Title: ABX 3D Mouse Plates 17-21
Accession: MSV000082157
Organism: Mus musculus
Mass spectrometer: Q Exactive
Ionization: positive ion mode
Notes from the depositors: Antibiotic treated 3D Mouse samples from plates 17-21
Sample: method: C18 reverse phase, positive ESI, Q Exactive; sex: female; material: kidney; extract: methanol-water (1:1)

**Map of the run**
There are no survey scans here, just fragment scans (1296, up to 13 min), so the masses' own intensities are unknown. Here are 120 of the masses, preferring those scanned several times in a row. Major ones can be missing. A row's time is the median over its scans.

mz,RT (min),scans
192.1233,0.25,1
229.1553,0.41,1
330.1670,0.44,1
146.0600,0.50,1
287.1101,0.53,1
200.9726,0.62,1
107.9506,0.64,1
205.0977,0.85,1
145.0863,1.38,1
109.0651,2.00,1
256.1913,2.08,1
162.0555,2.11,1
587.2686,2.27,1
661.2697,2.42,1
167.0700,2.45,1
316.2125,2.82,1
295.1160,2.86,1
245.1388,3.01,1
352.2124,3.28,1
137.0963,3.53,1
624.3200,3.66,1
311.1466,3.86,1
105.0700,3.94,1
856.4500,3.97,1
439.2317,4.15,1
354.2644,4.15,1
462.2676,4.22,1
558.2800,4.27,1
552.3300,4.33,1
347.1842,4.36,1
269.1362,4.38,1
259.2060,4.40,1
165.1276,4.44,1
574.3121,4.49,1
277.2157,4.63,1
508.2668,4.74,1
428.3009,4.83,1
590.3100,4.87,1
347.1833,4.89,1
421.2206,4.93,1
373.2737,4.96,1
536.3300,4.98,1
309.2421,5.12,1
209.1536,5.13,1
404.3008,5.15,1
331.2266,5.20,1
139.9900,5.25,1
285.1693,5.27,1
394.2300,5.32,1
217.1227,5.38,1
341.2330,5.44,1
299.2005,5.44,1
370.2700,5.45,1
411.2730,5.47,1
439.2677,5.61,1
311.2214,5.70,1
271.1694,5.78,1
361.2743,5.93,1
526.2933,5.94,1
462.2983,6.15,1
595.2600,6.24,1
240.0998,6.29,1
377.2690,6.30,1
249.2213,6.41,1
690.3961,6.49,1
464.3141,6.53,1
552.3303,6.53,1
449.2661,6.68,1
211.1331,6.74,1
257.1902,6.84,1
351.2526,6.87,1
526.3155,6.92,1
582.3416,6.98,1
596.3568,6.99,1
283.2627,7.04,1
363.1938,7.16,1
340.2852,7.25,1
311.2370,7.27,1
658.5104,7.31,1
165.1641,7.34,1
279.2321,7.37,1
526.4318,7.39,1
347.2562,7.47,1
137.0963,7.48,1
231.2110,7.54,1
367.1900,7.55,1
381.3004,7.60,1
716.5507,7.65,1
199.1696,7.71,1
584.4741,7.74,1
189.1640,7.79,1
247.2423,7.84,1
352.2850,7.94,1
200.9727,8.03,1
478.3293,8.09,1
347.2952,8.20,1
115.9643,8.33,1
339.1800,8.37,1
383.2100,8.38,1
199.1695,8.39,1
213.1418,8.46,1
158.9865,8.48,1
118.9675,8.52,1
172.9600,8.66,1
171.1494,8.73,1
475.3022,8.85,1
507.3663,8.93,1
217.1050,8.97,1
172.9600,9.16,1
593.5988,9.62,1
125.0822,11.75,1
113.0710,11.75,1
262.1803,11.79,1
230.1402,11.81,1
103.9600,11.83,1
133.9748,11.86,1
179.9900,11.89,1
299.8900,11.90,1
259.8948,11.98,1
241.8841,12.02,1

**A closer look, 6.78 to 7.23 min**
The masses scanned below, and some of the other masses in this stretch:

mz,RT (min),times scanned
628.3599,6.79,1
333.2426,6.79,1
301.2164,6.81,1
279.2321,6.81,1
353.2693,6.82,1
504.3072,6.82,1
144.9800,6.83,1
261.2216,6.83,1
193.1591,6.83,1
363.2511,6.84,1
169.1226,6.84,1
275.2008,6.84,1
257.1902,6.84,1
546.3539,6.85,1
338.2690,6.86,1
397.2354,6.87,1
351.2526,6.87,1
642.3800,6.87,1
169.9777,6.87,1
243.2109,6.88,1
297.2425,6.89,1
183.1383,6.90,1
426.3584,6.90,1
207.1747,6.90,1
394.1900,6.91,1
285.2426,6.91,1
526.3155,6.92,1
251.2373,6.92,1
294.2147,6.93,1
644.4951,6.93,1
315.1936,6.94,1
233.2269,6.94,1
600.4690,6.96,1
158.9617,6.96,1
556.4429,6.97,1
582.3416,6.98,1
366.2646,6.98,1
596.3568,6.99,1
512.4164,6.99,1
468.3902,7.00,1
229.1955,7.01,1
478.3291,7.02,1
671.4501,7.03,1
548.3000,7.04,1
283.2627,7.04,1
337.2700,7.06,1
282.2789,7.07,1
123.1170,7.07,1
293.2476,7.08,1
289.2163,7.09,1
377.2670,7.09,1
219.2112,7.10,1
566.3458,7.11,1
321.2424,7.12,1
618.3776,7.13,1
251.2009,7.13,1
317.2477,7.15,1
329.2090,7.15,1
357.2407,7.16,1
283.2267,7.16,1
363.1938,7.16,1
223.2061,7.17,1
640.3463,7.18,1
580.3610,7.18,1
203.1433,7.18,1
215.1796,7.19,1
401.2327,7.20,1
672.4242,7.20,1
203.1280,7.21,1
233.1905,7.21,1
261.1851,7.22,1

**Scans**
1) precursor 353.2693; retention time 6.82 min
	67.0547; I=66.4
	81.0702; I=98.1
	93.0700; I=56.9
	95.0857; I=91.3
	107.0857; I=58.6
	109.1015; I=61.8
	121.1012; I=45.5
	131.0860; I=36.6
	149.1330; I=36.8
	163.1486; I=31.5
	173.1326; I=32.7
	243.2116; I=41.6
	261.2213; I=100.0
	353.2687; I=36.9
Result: A weak lead: MG 18:3, C21H36O4, [M+H]+.
Peak assignments: 67.0547 C5H7+; 81.0702 C6H9+; 93.0700 C7H9+; 95.0857 C7H11+; 107.0857 C8H11+; 109.1015 C8H13+; 121.1012 C9H13+; 131.0860 C10H11+; 149.1330 C11H17+; 163.1486 C12H19+; 173.1326 C13H17+; 243.2116 C18H27+; 261.2213 C18H29O+ loss of C3H8O3; 353.2687 C21H37O4+ precursor

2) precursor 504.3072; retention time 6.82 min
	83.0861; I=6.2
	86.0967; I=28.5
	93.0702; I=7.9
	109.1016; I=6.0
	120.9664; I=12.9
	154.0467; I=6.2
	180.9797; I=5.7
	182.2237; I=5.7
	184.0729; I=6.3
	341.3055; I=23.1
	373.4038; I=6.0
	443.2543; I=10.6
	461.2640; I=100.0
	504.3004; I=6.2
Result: A weak lead: LPE 18:0, C23H48NO7P, [M+Na]+. A better scan would help confirm this.
Peak assignments: 83.0861 C6H11+; 86.0967 C5H12N+; 93.0702 C7H9+; 109.1016 C8H13+; 154.0467 C5H9NNaO3+; 341.3055 C21H41O3+; 443.2543 C21H41NaO6P+ loss of C2H7NO; 461.2640 C21H43NaO7P+ loss of C2H5N

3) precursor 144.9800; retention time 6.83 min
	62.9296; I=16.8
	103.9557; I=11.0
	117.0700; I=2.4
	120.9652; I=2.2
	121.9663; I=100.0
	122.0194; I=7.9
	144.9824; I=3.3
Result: Reads as inorganic or metal-containing ion.

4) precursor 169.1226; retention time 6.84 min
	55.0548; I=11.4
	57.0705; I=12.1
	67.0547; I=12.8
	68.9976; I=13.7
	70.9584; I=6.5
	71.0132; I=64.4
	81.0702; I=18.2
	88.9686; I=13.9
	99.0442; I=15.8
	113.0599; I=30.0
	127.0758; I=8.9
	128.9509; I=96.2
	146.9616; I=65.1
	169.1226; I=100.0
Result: C10H17O2+; most likely C10H16O2 as [M+H]+. No structure assigned.
Peak assignments: 55.0548 C4H7+; 57.0705 C4H9+; 67.0547 C5H7+; 68.9976 C3HO2+; 71.0132 C3H3O2+ loss of C7H14; 81.0702 C6H9+ loss of C4H8O2; 99.0442 C5H7O2+ loss of C5H10; 113.0599 C6H9O2+ loss of C4H8; 127.0758 C7H11O2+ loss of C3H6; 169.1226 C10H17O2+ precursor
Possible structures for C10H16O2 [M+H]+ (probability): dec-1-ene-1,3-dione, CCCCCCCC(=O)C=C=O: 16%; 4-heptyloxet-2-one, CCCCCCCC1=CC(=O)O1: 4%; 3-octylideneoxiran-2-one, CCCCCCCC=C1OC1=O: 3%; something else: 77%

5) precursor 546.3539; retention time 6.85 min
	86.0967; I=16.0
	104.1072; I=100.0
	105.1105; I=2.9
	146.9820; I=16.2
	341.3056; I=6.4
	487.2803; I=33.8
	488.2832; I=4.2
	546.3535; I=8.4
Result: C26H54NNaO7P+; most likely C26H54NO7P as [M+Na]+. No structure assigned.
Peak assignments: 86.0967 C5H12N+; 104.1072 C5H14NO+; 146.9820 C2H5NaO4P+; 341.3056 C21H41O3+; 487.2803 C23H45NaO7P+ loss of C3H9N; 546.3535 C26H54NNaO7P+ precursor

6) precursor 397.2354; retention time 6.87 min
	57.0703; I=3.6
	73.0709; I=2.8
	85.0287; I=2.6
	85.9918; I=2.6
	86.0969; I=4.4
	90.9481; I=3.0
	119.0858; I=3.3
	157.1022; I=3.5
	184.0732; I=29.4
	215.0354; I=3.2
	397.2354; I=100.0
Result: By mass alone: 119.0858 C9H11+, 86.0969 C5H12N+, 85.0287 C4H5O2+, 57.0703 C4H9+.

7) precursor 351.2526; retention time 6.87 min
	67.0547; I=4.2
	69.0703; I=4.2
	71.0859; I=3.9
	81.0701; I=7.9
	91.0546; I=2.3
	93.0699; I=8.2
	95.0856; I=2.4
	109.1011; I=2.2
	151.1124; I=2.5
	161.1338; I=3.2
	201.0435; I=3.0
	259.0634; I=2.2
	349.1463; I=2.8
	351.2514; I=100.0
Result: The ion is C21H35O4+. A better scan would help confirm this.
Peak assignments: 67.0547 C5H7+; 69.0703 C5H9+; 71.0859 C5H11+; 81.0701 C6H9+; 91.0546 C7H7+; 93.0699 C7H9+; 95.0856 C7H11+; 109.1011 C8H13+; 151.1124 C10H15O+; 351.2514 C21H35O4+ precursor

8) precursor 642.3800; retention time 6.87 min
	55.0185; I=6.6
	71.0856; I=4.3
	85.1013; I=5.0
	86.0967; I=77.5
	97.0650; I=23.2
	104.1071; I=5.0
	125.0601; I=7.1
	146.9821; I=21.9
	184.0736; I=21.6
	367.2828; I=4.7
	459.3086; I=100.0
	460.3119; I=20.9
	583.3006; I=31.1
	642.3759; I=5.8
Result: By mass alone: 125.0601 C7H9O2+, 104.1071 C5H14NO+, 97.0650 C6H9O+, 86.0967 C5H12N+, 85.1013 C6H13+, 55.0185 C3H3O+.

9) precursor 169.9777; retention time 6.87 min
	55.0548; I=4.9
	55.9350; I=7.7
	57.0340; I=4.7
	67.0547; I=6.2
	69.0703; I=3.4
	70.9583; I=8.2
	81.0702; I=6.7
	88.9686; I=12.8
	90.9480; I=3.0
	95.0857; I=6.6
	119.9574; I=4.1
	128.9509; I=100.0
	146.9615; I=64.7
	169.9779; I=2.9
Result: Reads as inorganic or metal-containing ion.

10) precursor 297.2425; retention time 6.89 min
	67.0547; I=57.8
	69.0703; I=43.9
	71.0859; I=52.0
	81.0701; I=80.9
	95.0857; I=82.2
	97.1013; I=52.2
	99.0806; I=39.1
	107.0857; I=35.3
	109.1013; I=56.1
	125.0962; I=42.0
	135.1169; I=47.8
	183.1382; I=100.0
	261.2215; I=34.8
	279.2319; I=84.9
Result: The ion is C18H33O3+.
Peak assignments: 67.0547 C5H7+; 69.0703 C5H9+; 71.0859 C5H11+; 81.0701 C6H9+; 95.0857 C7H11+; 97.1013 C7H13+; 99.0806 C6H11O+; 107.0857 C8H11+; 109.1013 C8H13+; 125.0962 C8H13O+; 135.1169 C10H15+; 183.1382 C11H19O2+; 261.2215 C18H29O+ loss of 2 H2O; 279.2319 C18H31O2+ loss of H2O

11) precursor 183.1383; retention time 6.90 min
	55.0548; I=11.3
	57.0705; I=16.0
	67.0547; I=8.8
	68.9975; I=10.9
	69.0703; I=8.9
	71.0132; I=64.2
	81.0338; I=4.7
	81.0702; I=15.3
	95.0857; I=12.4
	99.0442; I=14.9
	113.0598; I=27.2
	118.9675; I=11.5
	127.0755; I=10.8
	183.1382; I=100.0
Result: C11H19O2+; most likely C11H18O2 as [M+H]+. No structure assigned.
Peak assignments: 55.0548 C4H7+; 57.0705 C4H9+; 67.0547 C5H7+; 68.9975 C3HO2+; 69.0703 C5H9+; 71.0132 C3H3O2+; 81.0338 C5H5O+; 81.0702 C6H9+; 95.0857 C7H11+ loss of C4H8O2; 99.0442 C5H7O2+ loss of C6H12; 113.0598 C6H9O2+ loss of C5H10; 127.0755 C7H11O2+ loss of C4H8; 183.1382 C11H19O2+ precursor
Possible structures for C11H18O2 [M+H]+ (probability): 2-hexyl-2,3-dihydropyran-4-one, CCCCCCC1CC(=O)C=CO1: 18%; 4-hexyl-3-hydroxycyclopent-2-en-1-one, CCCCCCC1CC(=O)C=C1O: 4%; 3-methyl-2-pentyl-2,3-dihydropyran-4-one, CCCCCC1OC=CC(=O)C1C: 4%; 2-methyl-2-pentyl-3H-pyran-4-one, CCCCCC1(C)CC(=O)C=CO1: 4%; something else: 70%

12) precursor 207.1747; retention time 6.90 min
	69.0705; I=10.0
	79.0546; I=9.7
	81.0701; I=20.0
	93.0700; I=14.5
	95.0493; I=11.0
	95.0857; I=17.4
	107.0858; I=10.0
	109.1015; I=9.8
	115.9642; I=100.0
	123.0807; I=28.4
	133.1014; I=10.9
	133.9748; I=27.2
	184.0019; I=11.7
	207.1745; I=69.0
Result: The ion is C14H23O+.

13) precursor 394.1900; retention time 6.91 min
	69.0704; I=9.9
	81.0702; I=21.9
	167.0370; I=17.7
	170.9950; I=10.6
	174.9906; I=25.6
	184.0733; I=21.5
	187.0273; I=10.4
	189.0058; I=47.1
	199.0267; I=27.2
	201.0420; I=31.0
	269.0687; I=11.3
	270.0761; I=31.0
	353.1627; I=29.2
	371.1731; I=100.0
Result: By mass alone: 81.0702 C6H9+, 69.0704 C5H9+.

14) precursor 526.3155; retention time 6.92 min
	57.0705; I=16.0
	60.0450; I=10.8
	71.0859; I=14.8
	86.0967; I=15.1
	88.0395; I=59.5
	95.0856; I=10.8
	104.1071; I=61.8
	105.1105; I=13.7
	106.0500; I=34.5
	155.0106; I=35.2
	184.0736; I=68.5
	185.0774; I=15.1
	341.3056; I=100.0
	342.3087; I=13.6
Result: A weak lead: LPS 18:0, C24H48NO9P, [M+H]+.
Peak assignments: 57.0705 C4H9+; 60.0450 C2H6NO+; 71.0859 C5H11+; 86.0967 C5H12N+; 88.0395 C3H6NO2+; 95.0856 C7H11+; 104.1071 C5H14NO+; 106.0500 C3H8NO3+; 155.0106 C3H8O5P+; 184.0736 C5H15NO4P+; 341.3056 C21H41O3+

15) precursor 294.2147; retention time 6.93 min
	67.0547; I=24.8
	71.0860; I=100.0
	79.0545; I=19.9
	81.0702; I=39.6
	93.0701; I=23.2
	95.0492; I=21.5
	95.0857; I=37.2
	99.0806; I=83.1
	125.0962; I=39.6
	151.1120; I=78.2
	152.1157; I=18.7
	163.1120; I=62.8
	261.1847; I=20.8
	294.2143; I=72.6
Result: C18H29O3+; most likely C18H28O3 as [M+H]+. No structure assigned. The selected precursor is its M+1 isotope peak.

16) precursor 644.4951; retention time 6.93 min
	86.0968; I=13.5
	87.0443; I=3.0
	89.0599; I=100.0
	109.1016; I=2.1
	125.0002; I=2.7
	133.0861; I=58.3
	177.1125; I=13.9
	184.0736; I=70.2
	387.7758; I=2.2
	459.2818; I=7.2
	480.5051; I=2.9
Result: By mass alone: 133.0861 C6H13O3+, 89.0599 C4H9O2+, 86.0968 C5H12N+. Possible markers: 133.0861 (polyethylene glycol unit), 89.0599 (polyethylene glycol unit).

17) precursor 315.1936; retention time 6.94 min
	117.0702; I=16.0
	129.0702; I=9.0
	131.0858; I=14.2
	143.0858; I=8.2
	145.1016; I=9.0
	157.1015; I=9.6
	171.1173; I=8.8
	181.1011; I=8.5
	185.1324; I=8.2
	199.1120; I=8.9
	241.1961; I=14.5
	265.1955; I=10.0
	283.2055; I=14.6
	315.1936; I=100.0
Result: Tentative composition C18H28NaO3+. Another ion of the same compound would help confirm this.
Peak assignments: 117.0702 C9H9+; 129.0702 C10H9+; 131.0858 C10H11+; 143.0858 C11H11+; 145.1016 C11H13+; 157.1015 C12H13+; 171.1173 C13H15+; 185.1324 C14H17+; 241.1961 C18H25+; 315.1936 C18H28NaO3+ precursor

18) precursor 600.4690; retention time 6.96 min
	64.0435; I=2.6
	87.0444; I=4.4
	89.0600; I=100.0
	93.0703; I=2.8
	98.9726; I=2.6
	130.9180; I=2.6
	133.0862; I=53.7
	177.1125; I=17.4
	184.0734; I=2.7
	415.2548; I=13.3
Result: [M+NH4]+ of C30H62O10; probably Polidocanol, CCCCCCCCCCCCOCCOCCOCCOCCOCCOCCOCCOCCOCCO or a near isomer.
Peak assignments: 87.0444 C4H7O2+; 89.0600 C4H9O2+; 133.0862 C6H13O3+; 177.1125 C8H17O4+; 415.2548 C18H39O10+

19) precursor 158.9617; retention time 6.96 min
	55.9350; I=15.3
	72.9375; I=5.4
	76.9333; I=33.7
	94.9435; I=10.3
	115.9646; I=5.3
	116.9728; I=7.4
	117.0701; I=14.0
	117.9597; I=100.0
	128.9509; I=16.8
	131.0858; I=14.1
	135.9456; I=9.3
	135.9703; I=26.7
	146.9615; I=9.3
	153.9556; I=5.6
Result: Reads as salt cluster ion.

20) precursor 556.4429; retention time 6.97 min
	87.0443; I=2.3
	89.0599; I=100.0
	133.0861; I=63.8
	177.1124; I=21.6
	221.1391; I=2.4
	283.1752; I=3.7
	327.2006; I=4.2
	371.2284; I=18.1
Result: [M+NH4]+ of C28H58O9; probably Octaethylene glycol monododecyl ether, CCCCCCCCCCCCOCCOCCOCCOCCOCCOCCOCCOCCO or a near isomer.
Peak assignments: 89.0599 C4H9O2+; 133.0861 C6H13O3+; 177.1124 C8H17O4+; 327.2006 C14H31O8+; 371.2284 C16H35O9+

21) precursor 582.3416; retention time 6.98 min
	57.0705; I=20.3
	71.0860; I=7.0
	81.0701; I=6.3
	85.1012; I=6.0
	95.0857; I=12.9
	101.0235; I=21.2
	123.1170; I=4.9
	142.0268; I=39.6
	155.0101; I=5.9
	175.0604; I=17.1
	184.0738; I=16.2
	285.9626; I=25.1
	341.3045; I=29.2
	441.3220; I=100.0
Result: The ion is C27H53NO10P+. Class: Glycerophospholipids. A better scan would help confirm this.
Peak assignments: 57.0705 C4H9+; 71.0860 C5H11+; 81.0701 C6H9+; 85.1012 C6H13+; 95.0857 C7H11+; 101.0235 C4H5O3+; 123.1170 C9H15+; 142.0268 C2H9NO4P+; 155.0101 C3H8O5P+; 175.0604 C7H11O5+; 184.0738 C5H15NO4P+; 341.3045 C21H41O3+; 441.3220 C25H45O6+

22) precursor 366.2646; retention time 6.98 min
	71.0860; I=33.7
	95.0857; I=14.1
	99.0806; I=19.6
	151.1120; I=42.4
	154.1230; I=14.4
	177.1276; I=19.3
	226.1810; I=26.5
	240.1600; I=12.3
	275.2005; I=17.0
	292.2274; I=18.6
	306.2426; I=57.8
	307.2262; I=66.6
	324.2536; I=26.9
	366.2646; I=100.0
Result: The ion is C21H36NO4+.
Peak assignments: 71.0860 C5H11+; 95.0857 C7H11+; 99.0806 C6H11O+; 151.1120 C10H15O+; 154.1230 C9H16NO+; 177.1276 C12H17O+; 226.1810 C13H24NO2+; 240.1600 C13H22NO3+; 275.2005 C18H27O2+ loss of C3H9NO2; 292.2274 C18H30NO2+ loss of C3H6O2; 306.2426 C19H32NO2+ loss of C2H4O2; 307.2262 C19H31O3+ loss of C2H5NO; 324.2536 C19H34NO3+ loss of C2H2O; 366.2646 C21H36NO4+ precursor

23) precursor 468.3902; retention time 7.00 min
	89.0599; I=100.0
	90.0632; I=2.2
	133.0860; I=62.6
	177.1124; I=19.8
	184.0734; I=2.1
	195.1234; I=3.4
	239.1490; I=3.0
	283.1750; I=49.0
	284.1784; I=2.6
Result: C24H54NO7+; most likely C24H50O7 as [M+NH4]+. No structure assigned.
Peak assignments: 283.1750 C12H27O7+
Possible structures for C24H50O7 [M+NH4]+ (probability): Hexaethylene glycol monododecyl ether, CCCCCCCCCCCCOCCOCCOCCOCCOCCOCCO: 38%; CCCCCCCCCCC(C)OCCOCCOCCOCCOCCOCCO (in silico): 5%; something else: 57%

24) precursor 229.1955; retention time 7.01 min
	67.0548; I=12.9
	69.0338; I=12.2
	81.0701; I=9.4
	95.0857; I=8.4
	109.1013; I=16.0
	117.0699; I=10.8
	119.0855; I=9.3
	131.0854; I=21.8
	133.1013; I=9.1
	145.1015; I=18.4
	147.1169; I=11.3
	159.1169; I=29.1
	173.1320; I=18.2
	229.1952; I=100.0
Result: The ion is C17H25+.
Peak assignments: 67.0548 C5H7+; 81.0701 C6H9+; 95.0857 C7H11+; 109.1013 C8H13+; 117.0699 C9H9+; 119.0855 C9H11+; 131.0854 C10H11+ loss of C7H14; 133.1013 C10H13+ loss of C7H12; 145.1015 C11H13+ loss of C6H12; 147.1169 C11H15+ loss of C6H10; 159.1169 C12H15+ loss of C5H10; 173.1320 C13H17+ loss of C4H8; 229.1952 C17H25+ precursor

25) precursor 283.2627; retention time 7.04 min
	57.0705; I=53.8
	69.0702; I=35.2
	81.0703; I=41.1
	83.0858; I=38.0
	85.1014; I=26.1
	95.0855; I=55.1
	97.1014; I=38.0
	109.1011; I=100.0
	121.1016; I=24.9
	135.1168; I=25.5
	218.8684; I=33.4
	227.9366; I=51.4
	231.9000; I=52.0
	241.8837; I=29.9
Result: The ion is C18H35O2+.
Peak assignments: 57.0705 C4H9+; 69.0702 C5H9+; 81.0703 C6H9+; 83.0858 C6H11+; 85.1014 C6H13+; 95.0855 C7H11+; 97.1014 C7H13+; 109.1011 C8H13+; 121.1016 C9H13+; 135.1168 C10H15+

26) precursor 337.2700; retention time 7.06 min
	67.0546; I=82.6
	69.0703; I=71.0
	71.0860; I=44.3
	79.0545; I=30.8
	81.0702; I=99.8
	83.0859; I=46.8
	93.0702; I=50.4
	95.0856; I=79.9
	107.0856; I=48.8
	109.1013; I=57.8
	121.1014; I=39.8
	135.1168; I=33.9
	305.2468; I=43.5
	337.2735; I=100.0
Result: Ranked ion formulas (unconfirmed): C16H37N2O5+ 0.11. By mass alone: 135.1168 C10H15+, 121.1014 C9H13+, 109.1013 C8H13+, 107.0856 C8H11+, 95.0856 C7H11+, 93.0702 C7H9+, 83.0859 C6H11+, 81.0702 C6H9+, 79.0545 C6H7+, 71.0860 C5H11+, 69.0703 C5H9+, 67.0546 C5H7+.

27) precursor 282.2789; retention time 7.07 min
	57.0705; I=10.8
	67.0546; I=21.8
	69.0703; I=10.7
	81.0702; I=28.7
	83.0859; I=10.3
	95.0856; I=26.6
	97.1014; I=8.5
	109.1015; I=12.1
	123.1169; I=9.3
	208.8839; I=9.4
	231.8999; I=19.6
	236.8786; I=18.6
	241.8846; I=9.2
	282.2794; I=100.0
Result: The ion is C18H36NO+.
Peak assignments: 57.0705 C4H9+; 67.0546 C5H7+; 69.0703 C5H9+; 81.0702 C6H9+; 83.0859 C6H11+; 95.0856 C7H11+; 97.1014 C7H13+; 109.1015 C8H13+; 123.1169 C9H15+; 282.2794 C18H36NO+ precursor

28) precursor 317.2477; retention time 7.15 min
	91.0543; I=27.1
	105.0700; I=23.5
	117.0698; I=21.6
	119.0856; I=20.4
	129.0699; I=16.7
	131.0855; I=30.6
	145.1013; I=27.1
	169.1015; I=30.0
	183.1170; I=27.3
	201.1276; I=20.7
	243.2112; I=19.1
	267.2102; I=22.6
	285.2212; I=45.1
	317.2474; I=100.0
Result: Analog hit: FA 20:4;O | [M+H-H2O]+ | delta +14.0157 | +CH2. Ion formula C21H33O2+. Reads as one more CH2 (methylated form or homolog). Treat the relationship as a lead only.
Peak assignments: 91.0543 C7H7+; 105.0700 C8H9+; 117.0698 C9H9+; 119.0856 C9H11+; 129.0699 C10H9+; 131.0855 C10H11+; 145.1013 C11H13+; 169.1015 C13H13+; 201.1276 C14H17O+; 243.2112 C18H27+ loss of C3H6O2; 267.2102 C20H27+; 285.2212 C20H29O+ loss of CH4O; 317.2474 C21H33O2+ precursor

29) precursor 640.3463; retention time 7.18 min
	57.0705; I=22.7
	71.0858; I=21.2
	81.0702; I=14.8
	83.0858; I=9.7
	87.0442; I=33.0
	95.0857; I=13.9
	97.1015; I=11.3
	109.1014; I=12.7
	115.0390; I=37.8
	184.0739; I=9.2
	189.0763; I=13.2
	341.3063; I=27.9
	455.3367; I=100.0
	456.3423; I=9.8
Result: The ion is C29H55NO12P+. Class: Glycerophospholipids.
Peak assignments: 57.0705 C4H9+; 71.0858 C5H11+; 81.0702 C6H9+; 83.0858 C6H11+; 87.0442 C4H7O2+; 95.0857 C7H11+; 97.1015 C7H13+; 109.1014 C8H13+; 115.0390 C5H7O3+; 184.0739 C5H15NO4P+; 189.0763 C8H13O5+; 341.3063 C21H41O3+; 455.3367 C26H47O6+

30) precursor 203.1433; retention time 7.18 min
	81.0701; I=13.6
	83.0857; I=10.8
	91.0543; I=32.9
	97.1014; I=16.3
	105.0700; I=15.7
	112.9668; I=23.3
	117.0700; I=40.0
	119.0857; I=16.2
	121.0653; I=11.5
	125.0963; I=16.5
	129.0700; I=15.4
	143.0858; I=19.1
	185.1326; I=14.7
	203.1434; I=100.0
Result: The ion is C14H19O+.
Peak assignments: 81.0701 C6H9+; 83.0857 C6H11+; 91.0543 C7H7+; 97.1014 C7H13+; 105.0700 C8H9+ loss of C6H10O; 117.0700 C9H9+ loss of C5H10O; 119.0857 C9H11+ loss of C5H8O; 121.0653 C8H9O+ loss of C6H10; 125.0963 C8H13O+ loss of C6H6; 129.0700 C10H9+ loss of C4H10O; 143.0858 C11H11+ loss of C3H8O; 185.1326 C14H17+ loss of H2O; 203.1434 C14H19O+ precursor

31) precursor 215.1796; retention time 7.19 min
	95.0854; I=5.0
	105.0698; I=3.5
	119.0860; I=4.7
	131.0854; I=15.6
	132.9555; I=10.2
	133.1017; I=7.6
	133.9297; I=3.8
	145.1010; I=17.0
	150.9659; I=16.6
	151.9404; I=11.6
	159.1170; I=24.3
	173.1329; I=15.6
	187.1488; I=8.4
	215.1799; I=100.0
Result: The ion is C16H23+.
Peak assignments: 95.0854 C7H11+; 105.0698 C8H9+; 119.0860 C9H11+ loss of C7H12; 131.0854 C10H11+ loss of C6H12; 133.1017 C10H13+ loss of C6H10; 145.1010 C11H13+ loss of C5H10; 159.1170 C12H15+ loss of C4H8; 173.1329 C13H17+ loss of C3H6; 187.1488 C14H19+ loss of C2H4; 215.1799 C16H23+ precursor

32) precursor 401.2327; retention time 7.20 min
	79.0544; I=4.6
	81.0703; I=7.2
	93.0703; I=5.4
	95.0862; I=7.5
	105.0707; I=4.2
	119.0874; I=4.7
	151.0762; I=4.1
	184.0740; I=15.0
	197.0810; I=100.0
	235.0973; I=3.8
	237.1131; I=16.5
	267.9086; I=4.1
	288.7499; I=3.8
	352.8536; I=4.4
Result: Tentative composition C24H33O5+.
Peak assignments: 79.0544 C6H7+; 81.0703 C6H9+; 93.0703 C7H9+; 95.0862 C7H11+; 105.0707 C8H9+; 151.0762 C9H11O2+; 197.0810 C10H13O4+; 237.1131 C13H17O4+

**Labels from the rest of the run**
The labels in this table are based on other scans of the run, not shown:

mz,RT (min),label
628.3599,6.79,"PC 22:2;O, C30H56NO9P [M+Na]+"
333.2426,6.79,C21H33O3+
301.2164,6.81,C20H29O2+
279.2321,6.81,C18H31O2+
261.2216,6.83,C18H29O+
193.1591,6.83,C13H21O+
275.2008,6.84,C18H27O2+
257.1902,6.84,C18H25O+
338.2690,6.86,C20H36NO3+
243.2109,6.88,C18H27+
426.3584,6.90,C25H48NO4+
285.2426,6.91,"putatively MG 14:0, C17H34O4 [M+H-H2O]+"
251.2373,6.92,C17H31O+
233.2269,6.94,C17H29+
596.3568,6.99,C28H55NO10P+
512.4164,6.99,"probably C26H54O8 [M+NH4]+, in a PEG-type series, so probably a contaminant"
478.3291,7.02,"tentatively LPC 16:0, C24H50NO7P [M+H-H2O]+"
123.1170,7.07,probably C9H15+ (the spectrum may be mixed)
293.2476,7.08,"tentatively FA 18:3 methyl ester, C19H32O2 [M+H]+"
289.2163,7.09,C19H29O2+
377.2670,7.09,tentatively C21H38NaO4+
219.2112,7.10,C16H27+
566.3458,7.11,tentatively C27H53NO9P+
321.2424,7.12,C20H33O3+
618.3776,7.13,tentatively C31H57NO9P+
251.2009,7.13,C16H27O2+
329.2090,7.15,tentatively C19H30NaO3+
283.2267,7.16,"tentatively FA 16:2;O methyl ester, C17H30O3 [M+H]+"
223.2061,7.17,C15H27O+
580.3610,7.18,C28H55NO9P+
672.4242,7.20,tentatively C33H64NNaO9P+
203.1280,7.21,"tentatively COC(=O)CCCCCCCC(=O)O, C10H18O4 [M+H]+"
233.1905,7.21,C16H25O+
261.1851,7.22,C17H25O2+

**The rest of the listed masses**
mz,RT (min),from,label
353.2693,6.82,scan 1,"tentatively MG 18:3, C21H36O4 [M+H]+"
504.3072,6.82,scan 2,"tentatively LPE 18:0, C23H48NO7P [M+Na]+"
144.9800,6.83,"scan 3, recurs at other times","probably an inorganic or metal-containing ion (perhaps background, or a peak's tail)"
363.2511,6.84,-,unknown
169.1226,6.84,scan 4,probably C10H16O2 [M+H]+
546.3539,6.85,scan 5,probably C26H54NO7P [M+Na]+
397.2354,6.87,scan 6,unknown
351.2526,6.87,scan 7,probably C21H35O4+
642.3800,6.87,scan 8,unknown
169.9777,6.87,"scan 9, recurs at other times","probably an inorganic or metal-containing ion (perhaps background, or a peak's tail)"
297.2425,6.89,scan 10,C18H33O3+
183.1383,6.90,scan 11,probably C11H18O2 [M+H]+
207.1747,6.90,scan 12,probably C14H23O+
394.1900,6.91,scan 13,unknown
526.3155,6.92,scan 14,"tentatively LPS 18:0, C24H48NO9P [M+H]+"
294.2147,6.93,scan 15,perhaps an isotope peak of C18H29O3+
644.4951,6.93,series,"likely a PEG-type polymer or detergent, one of a series with steps of C2H4O"
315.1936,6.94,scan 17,tentatively C18H28NaO3+
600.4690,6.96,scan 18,"likely Polidocanol or an isomer, C30H62O10 [M+NH4]+, usually a lab contaminant"
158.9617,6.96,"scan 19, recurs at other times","probably a salt cluster ion (perhaps background, or a peak's tail)"
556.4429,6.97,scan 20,"likely Octaethylene glycol monododecyl ether or an isomer, C28H58O9 [M+NH4]+, usually a lab contaminant"
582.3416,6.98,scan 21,probably C27H53NO10P+
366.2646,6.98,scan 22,C21H36NO4+
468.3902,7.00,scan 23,"probably C24H50O7 [M+NH4]+, in a PEG-type series, so probably a contaminant"
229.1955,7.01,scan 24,C17H25+
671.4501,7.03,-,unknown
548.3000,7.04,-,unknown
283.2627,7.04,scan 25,C18H35O2+
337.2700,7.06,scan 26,unknown
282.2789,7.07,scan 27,C18H36NO+
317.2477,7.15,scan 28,C21H33O2+
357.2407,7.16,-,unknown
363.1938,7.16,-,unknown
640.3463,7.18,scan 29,C29H55NO12P+
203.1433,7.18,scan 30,C14H19O+
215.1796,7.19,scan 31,C16H23+
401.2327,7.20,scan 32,tentatively C24H33O5+